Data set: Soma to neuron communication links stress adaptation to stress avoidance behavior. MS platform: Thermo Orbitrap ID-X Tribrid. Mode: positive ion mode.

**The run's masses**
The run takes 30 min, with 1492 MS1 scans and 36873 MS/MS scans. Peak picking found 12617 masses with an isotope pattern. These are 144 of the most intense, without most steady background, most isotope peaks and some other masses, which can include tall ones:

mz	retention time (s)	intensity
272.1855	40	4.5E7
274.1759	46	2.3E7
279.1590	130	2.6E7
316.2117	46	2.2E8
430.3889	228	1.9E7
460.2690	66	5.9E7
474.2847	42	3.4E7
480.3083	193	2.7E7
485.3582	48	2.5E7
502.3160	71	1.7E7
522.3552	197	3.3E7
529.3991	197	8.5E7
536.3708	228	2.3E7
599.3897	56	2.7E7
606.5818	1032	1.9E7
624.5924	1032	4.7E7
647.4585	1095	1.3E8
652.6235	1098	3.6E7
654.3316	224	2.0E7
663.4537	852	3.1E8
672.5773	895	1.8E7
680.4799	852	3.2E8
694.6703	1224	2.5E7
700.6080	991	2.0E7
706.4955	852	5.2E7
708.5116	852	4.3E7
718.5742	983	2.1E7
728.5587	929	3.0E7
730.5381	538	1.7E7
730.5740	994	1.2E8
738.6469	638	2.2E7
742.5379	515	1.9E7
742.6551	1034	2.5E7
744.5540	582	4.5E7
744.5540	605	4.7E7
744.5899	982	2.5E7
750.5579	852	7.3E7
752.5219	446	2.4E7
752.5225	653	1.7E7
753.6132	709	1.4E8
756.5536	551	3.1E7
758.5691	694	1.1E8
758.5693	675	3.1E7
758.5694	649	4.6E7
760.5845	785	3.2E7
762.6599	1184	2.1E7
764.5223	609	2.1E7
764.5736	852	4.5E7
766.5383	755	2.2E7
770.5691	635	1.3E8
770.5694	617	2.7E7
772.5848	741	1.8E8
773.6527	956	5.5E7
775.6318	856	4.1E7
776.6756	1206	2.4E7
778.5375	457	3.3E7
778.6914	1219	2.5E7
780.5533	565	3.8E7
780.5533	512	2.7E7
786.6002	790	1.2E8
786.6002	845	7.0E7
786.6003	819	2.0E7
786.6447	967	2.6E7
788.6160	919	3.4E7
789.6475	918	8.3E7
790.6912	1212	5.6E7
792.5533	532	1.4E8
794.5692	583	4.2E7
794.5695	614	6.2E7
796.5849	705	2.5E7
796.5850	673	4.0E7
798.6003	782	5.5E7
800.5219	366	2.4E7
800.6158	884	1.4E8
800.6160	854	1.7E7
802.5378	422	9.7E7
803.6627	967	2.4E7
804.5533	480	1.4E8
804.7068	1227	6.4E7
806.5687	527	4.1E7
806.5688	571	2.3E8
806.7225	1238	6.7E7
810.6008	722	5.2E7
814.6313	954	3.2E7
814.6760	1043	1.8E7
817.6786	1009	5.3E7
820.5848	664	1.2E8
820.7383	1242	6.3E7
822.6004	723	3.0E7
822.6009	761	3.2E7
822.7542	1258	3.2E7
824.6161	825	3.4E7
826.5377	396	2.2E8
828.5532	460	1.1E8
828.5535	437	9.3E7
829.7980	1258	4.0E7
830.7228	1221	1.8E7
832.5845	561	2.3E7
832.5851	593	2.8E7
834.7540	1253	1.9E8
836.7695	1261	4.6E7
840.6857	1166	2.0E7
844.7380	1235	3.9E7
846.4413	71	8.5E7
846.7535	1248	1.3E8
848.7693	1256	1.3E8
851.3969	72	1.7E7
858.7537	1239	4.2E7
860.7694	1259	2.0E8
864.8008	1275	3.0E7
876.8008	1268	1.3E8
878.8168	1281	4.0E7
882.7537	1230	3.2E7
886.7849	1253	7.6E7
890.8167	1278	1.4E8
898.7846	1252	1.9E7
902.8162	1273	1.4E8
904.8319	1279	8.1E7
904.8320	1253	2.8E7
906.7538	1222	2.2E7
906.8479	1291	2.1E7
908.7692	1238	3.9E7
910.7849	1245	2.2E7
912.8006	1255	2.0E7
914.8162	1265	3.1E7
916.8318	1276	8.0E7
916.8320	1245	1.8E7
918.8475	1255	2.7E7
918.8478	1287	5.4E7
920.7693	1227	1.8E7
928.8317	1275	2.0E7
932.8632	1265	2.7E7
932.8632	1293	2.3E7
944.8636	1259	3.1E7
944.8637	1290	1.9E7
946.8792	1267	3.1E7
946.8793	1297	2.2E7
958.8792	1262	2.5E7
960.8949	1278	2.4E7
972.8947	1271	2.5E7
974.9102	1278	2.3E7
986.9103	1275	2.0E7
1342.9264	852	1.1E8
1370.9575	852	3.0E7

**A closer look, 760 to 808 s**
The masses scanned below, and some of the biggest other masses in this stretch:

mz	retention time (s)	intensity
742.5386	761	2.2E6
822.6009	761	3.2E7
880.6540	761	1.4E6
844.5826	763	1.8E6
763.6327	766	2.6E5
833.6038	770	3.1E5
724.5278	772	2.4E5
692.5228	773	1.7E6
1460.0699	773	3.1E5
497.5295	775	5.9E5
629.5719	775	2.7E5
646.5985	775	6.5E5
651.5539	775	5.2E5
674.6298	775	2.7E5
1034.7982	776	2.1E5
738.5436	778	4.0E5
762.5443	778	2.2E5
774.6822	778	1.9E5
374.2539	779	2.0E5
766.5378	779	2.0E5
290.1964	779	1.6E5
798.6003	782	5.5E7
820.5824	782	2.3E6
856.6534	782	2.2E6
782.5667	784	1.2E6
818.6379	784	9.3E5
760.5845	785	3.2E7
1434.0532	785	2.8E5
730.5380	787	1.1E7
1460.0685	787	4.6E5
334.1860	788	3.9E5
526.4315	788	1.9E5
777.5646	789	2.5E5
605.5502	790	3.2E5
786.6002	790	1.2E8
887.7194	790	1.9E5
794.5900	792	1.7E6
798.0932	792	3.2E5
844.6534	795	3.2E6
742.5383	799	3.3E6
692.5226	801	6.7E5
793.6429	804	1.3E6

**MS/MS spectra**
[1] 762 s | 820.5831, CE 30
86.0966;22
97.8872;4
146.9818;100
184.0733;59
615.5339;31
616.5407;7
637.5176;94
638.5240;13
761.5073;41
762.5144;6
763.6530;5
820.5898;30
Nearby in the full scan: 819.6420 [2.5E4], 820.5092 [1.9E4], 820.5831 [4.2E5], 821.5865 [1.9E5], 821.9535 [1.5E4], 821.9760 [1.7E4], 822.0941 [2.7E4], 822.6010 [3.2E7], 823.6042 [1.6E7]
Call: Ion formula probably C45H84NNaO8P+.
Peak formulas, by exact mass:
- 820.5898 C45H84NNaO8P+ precursor
- 761.5073 C42H75NaO8P+ (C3H9N lost)
- 638.5240 C36H74NNaO4P+ (C9H10O4 lost)
- 637.5176 C42H69O4+
- 615.5339 C40H71O4+
- 146.9818 C2H5NaO4P+
- 86.0966 C5H12N+

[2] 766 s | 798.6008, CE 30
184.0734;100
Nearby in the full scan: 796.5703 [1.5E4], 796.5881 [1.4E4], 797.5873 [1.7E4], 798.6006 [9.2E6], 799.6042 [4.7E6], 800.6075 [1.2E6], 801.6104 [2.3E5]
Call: Ion formula probably C45H85NO8P+.
Peak formulas, by exact mass:
- 184.0734 C5H15NO4P+

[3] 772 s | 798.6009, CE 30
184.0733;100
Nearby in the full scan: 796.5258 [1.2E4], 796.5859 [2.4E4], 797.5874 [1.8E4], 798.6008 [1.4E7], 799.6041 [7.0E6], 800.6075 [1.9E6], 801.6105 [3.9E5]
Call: Ion formula probably C45H85NO8P+.
Peak formulas, by exact mass:
- 184.0733 C5H15NO4P+

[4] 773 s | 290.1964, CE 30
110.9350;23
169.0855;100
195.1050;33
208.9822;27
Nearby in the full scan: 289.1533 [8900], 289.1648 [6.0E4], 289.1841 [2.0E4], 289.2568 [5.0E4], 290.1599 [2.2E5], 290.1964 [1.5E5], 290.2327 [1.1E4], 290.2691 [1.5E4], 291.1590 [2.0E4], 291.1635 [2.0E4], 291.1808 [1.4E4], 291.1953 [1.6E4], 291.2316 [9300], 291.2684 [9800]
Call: Ion formula probably C14H28NO5+. A better scan would help confirm this. Some main peaks are unassigned, so the spectrum may be mixed. The spectrum may be mixed.

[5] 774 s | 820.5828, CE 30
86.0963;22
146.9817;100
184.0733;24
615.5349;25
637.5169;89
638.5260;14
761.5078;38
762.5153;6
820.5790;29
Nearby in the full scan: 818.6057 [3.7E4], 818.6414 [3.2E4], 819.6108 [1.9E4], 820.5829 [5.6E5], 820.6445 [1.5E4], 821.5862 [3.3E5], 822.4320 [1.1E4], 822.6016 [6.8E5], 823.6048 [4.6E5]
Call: Ion formula probably C45H84NNaO8P+.
Peak formulas, by exact mass:
- 820.5790 C45H84NNaO8P+ precursor
- 761.5078 C42H75NaO8P+ (C3H9N lost)
- 615.5349 C40H71O4+
- 146.9817 C2H5NaO4P+
- 86.0963 C5H12N+

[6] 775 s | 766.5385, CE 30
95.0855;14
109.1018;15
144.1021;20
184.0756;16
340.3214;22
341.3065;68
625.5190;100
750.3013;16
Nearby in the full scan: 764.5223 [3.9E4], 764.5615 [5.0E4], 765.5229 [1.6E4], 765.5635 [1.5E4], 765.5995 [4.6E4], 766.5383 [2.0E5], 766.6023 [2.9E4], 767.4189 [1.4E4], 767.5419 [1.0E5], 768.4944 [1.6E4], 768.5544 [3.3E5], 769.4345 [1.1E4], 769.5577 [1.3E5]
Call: The ion is C43H77NO8P+. Likely class: Glycerophospholipids.
Peak formulas, by exact mass:
- 625.5190 C41H69O4+ (C2H8NO4P lost)
- 341.3065 C24H39N+•
- 340.3214 C21H42NO2+
- 184.0756 C12H10NO+
- 144.1021 C7H14NO2+
- 109.1018 C8H13+
- 95.0855 C7H11+

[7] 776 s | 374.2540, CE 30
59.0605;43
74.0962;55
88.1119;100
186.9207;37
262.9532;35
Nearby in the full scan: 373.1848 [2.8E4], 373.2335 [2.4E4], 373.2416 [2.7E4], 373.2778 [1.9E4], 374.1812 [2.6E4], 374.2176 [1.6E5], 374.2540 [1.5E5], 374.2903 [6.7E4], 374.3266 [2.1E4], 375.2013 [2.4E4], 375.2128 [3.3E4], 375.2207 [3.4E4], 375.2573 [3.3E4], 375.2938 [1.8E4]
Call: Ion formula probably C19H36NO6+. A better scan would help confirm this. The spectrum may be mixed.
Peak formulas, by exact mass:
- 88.1119 C5H14N+
- 74.0962 C4H12N+

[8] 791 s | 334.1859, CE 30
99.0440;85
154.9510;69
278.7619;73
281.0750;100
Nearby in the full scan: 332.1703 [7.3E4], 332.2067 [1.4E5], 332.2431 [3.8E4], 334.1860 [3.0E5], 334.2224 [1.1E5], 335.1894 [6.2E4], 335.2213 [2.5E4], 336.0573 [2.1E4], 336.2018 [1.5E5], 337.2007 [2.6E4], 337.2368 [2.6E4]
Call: Ion formula probably C15H28NO7+. A better scan would help confirm this. Some main peaks are unassigned, so the spectrum may be mixed.

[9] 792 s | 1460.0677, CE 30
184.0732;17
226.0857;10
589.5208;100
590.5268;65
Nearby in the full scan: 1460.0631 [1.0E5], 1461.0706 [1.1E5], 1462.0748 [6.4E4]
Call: Ion formula probably C80H153N2O16P2+. This ion alone may not settle the call. Some main peaks are unassigned, so the spectrum may be mixed.

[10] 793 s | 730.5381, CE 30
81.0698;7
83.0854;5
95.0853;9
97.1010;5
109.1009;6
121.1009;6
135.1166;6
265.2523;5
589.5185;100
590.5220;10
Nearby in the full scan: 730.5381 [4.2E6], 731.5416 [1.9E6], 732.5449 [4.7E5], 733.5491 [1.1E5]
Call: Level 3: PE 35:2 | C40H76NO8P | [M+H]+. Sum composition; the individual chains are not resolved.
Peak formulas, by exact mass:
- 589.5185 C38H69O4+ (C2H8NO4P lost)
- 265.2523 C18H33O+
- 135.1166 C10H15+
- 121.1009 C9H13+
- 109.1009 C8H13+
- 97.1010 C7H13+
- 95.0853 C7H11+
- 83.0854 C6H11+
- 81.0698 C6H9+

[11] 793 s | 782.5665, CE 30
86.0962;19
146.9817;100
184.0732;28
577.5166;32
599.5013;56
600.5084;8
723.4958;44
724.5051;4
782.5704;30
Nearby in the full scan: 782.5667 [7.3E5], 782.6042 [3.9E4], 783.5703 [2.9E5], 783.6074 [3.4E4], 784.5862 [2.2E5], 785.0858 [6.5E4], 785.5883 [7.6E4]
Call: Lipid PC 34:1 (C42H82NO8P, [M+Na]+); chains and positions are not fixed.
Peak formulas, by exact mass:
- 782.5704 C42H82NNaO8P+ precursor
- 600.5084 C33H72NNaO4P+ (C9H10O4 lost)
- 146.9817 C2H5NaO4P+
- 86.0962 C5H12N+

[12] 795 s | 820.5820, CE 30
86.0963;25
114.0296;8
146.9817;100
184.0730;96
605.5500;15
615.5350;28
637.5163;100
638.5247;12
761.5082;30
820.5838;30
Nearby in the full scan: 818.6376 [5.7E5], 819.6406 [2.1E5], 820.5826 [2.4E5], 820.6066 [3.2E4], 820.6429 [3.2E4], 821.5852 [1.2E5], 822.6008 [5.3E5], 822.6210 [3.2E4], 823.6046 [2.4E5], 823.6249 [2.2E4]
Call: The ion is C45H84NNaO8P+. This ion alone may not settle the call.
Peak formulas, by exact mass:
- 820.5838 C45H84NNaO8P+ precursor
- 761.5082 C42H75NaO8P+ (C3H9N lost)
- 615.5350 C40H71O4+
- 605.5500 C39H73O4+
- 146.9817 C2H5NaO4P+
- 86.0963 C5H12N+

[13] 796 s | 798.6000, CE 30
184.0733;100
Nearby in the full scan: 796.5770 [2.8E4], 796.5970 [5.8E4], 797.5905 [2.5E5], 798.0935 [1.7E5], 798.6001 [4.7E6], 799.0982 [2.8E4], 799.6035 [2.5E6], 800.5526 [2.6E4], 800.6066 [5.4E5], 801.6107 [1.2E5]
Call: Ion formula probably C45H85NO8P+.
Peak formulas, by exact mass:
- 184.0733 C5H15NO4P+

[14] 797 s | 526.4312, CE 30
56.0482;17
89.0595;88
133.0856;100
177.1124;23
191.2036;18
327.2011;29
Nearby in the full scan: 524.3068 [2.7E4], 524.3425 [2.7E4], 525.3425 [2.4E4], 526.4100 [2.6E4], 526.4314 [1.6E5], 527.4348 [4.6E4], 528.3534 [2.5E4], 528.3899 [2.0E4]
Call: C27H60NO8+; most likely C27H56O8 as [M+NH4]+. No structure assigned. Likely class: Organooxygen compounds.
Structure candidates for C27H56O8 [M+NH4]+, most likely first:
- CCCCCCCCCCCCCOCCOCCOCCOCCOCCOCCOCCO: 0.19
- CCCCCCCCCCCC(C)OCCOCCOCCOCCOCCOCCOCCO (in silico): 0.10
- other: 0.71
Peak formulas, by exact mass:
- 327.2011 C14H31O8+ (C13H29N lost)

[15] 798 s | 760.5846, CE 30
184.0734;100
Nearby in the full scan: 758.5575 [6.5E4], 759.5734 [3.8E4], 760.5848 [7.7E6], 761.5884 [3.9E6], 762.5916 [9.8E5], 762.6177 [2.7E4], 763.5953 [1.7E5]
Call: C42H83NO8P+; most likely C42H82NO8P as [M+H]+. No structure assigned. Likely class: Glycerophospholipids.
Peak formulas, by exact mass:
- 184.0734 C5H15NO4P+

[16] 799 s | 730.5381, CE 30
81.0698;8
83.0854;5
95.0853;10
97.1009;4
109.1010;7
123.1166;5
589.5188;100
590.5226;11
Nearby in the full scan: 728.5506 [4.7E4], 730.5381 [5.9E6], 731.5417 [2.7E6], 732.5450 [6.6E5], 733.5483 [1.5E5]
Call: Lipid: PE 35:2 (C40H76NO8P, [M+H]+). Sum composition; the individual chains are not resolved.
Peak formulas, by exact mass:
- 589.5188 C38H69O4+ (C2H8NO4P lost)
- 123.1166 C9H15+
- 109.1010 C8H13+
- 97.1009 C7H13+
- 95.0853 C7H11+
- 83.0854 C6H11+
- 81.0698 C6H9+

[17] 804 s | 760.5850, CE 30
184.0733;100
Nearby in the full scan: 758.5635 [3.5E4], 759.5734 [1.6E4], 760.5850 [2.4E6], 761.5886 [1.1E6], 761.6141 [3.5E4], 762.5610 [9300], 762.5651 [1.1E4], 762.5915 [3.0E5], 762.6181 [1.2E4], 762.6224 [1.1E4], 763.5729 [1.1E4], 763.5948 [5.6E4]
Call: C42H83NO8P+; most likely C42H82NO8P as [M+H]+. No structure assigned.
Peak formulas, by exact mass:
- 184.0733 C5H15NO4P+

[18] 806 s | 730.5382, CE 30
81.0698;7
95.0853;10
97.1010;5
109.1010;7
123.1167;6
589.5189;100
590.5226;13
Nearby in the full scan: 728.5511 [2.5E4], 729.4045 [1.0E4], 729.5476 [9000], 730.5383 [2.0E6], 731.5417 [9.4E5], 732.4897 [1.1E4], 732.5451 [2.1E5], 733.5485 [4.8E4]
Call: phosphatidylethanolamine; PE 35:2; C40H76NO8P; [M+H]+.
Peak formulas, by exact mass:
- 589.5189 C38H69O4+ (C2H8NO4P lost)
- 123.1167 C9H15+
- 109.1010 C8H13+
- 97.1010 C7H13+
- 95.0853 C7H11+
- 81.0698 C6H9+

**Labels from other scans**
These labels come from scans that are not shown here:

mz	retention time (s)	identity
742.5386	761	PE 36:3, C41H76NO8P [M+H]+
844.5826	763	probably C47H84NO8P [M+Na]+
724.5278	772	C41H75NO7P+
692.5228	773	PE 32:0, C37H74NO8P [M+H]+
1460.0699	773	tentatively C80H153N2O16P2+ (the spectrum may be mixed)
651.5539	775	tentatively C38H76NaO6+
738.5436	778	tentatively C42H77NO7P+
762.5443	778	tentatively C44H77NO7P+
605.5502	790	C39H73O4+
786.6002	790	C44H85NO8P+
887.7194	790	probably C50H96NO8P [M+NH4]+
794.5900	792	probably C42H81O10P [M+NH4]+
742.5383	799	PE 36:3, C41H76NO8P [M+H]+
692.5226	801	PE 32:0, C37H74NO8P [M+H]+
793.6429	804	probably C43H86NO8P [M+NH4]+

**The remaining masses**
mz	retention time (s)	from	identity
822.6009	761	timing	probably [M+H]+ of the molecule that gives 844.5826 (C47H84NO8P)
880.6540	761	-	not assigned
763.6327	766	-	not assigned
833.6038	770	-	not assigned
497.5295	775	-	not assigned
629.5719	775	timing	probably [M+H]+ of the molecule that gives 651.5539 (tentatively C38H76O6)
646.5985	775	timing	probably [M+NH4]+ of the molecule that gives 651.5539 (tentatively C38H76O6)
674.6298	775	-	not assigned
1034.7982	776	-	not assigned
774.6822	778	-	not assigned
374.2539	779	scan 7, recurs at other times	tentatively C19H36NO6+ (the spectrum may be mixed) (perhaps background, or a peak's tail)
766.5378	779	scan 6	C43H77NO8P+
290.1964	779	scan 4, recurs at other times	tentatively C14H28NO5+ (the spectrum may be mixed) (perhaps background, or a peak's tail)
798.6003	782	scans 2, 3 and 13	tentatively C45H85NO8P+
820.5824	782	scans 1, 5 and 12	tentatively C45H84NNaO8P+
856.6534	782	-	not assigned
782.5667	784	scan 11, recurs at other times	PC 34:1, C42H82NO8P [M+Na]+ (perhaps background, or a peak's tail)
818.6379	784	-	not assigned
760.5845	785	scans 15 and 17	probably C42H82NO8P [M+H]+
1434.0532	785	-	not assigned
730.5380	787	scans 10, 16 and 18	PE 35:2, C40H76NO8P [M+H]+
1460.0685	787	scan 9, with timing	probably [2M+H]+ of the molecule that gives 730.5380 (PE 35:2)
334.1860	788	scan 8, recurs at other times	tentatively C15H28NO7+ (the spectrum may be mixed) (perhaps background, or a peak's tail)
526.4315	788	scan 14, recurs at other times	probably C27H56O8 [M+NH4]+ (perhaps background, or a peak's tail)
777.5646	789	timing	probably [M+H]+ of the molecule that gives 794.5900 (C42H81O10P)
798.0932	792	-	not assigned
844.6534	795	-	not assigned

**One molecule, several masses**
- At 763 s, 2 masses probably come from one molecule, C47H84NO8P: 844.5826 [M+Na]+ and 822.6009 [M+H]+.
- At 775 s, 3 masses probably come from one molecule, C38H76O6: 651.5539 [M+Na]+, 629.5719 [M+H]+ and 646.5985 [M+NH4]+.
- At 787 s, 2 masses probably come from one molecule, PE 35:2 (C40H76NO8P): 730.5380 [M+H]+ and 1460.0685 [2M+H]+.
- At 792 s, 2 masses probably come from one molecule, C42H81O10P: 794.5900 [M+NH4]+ and 777.5646 [M+H]+.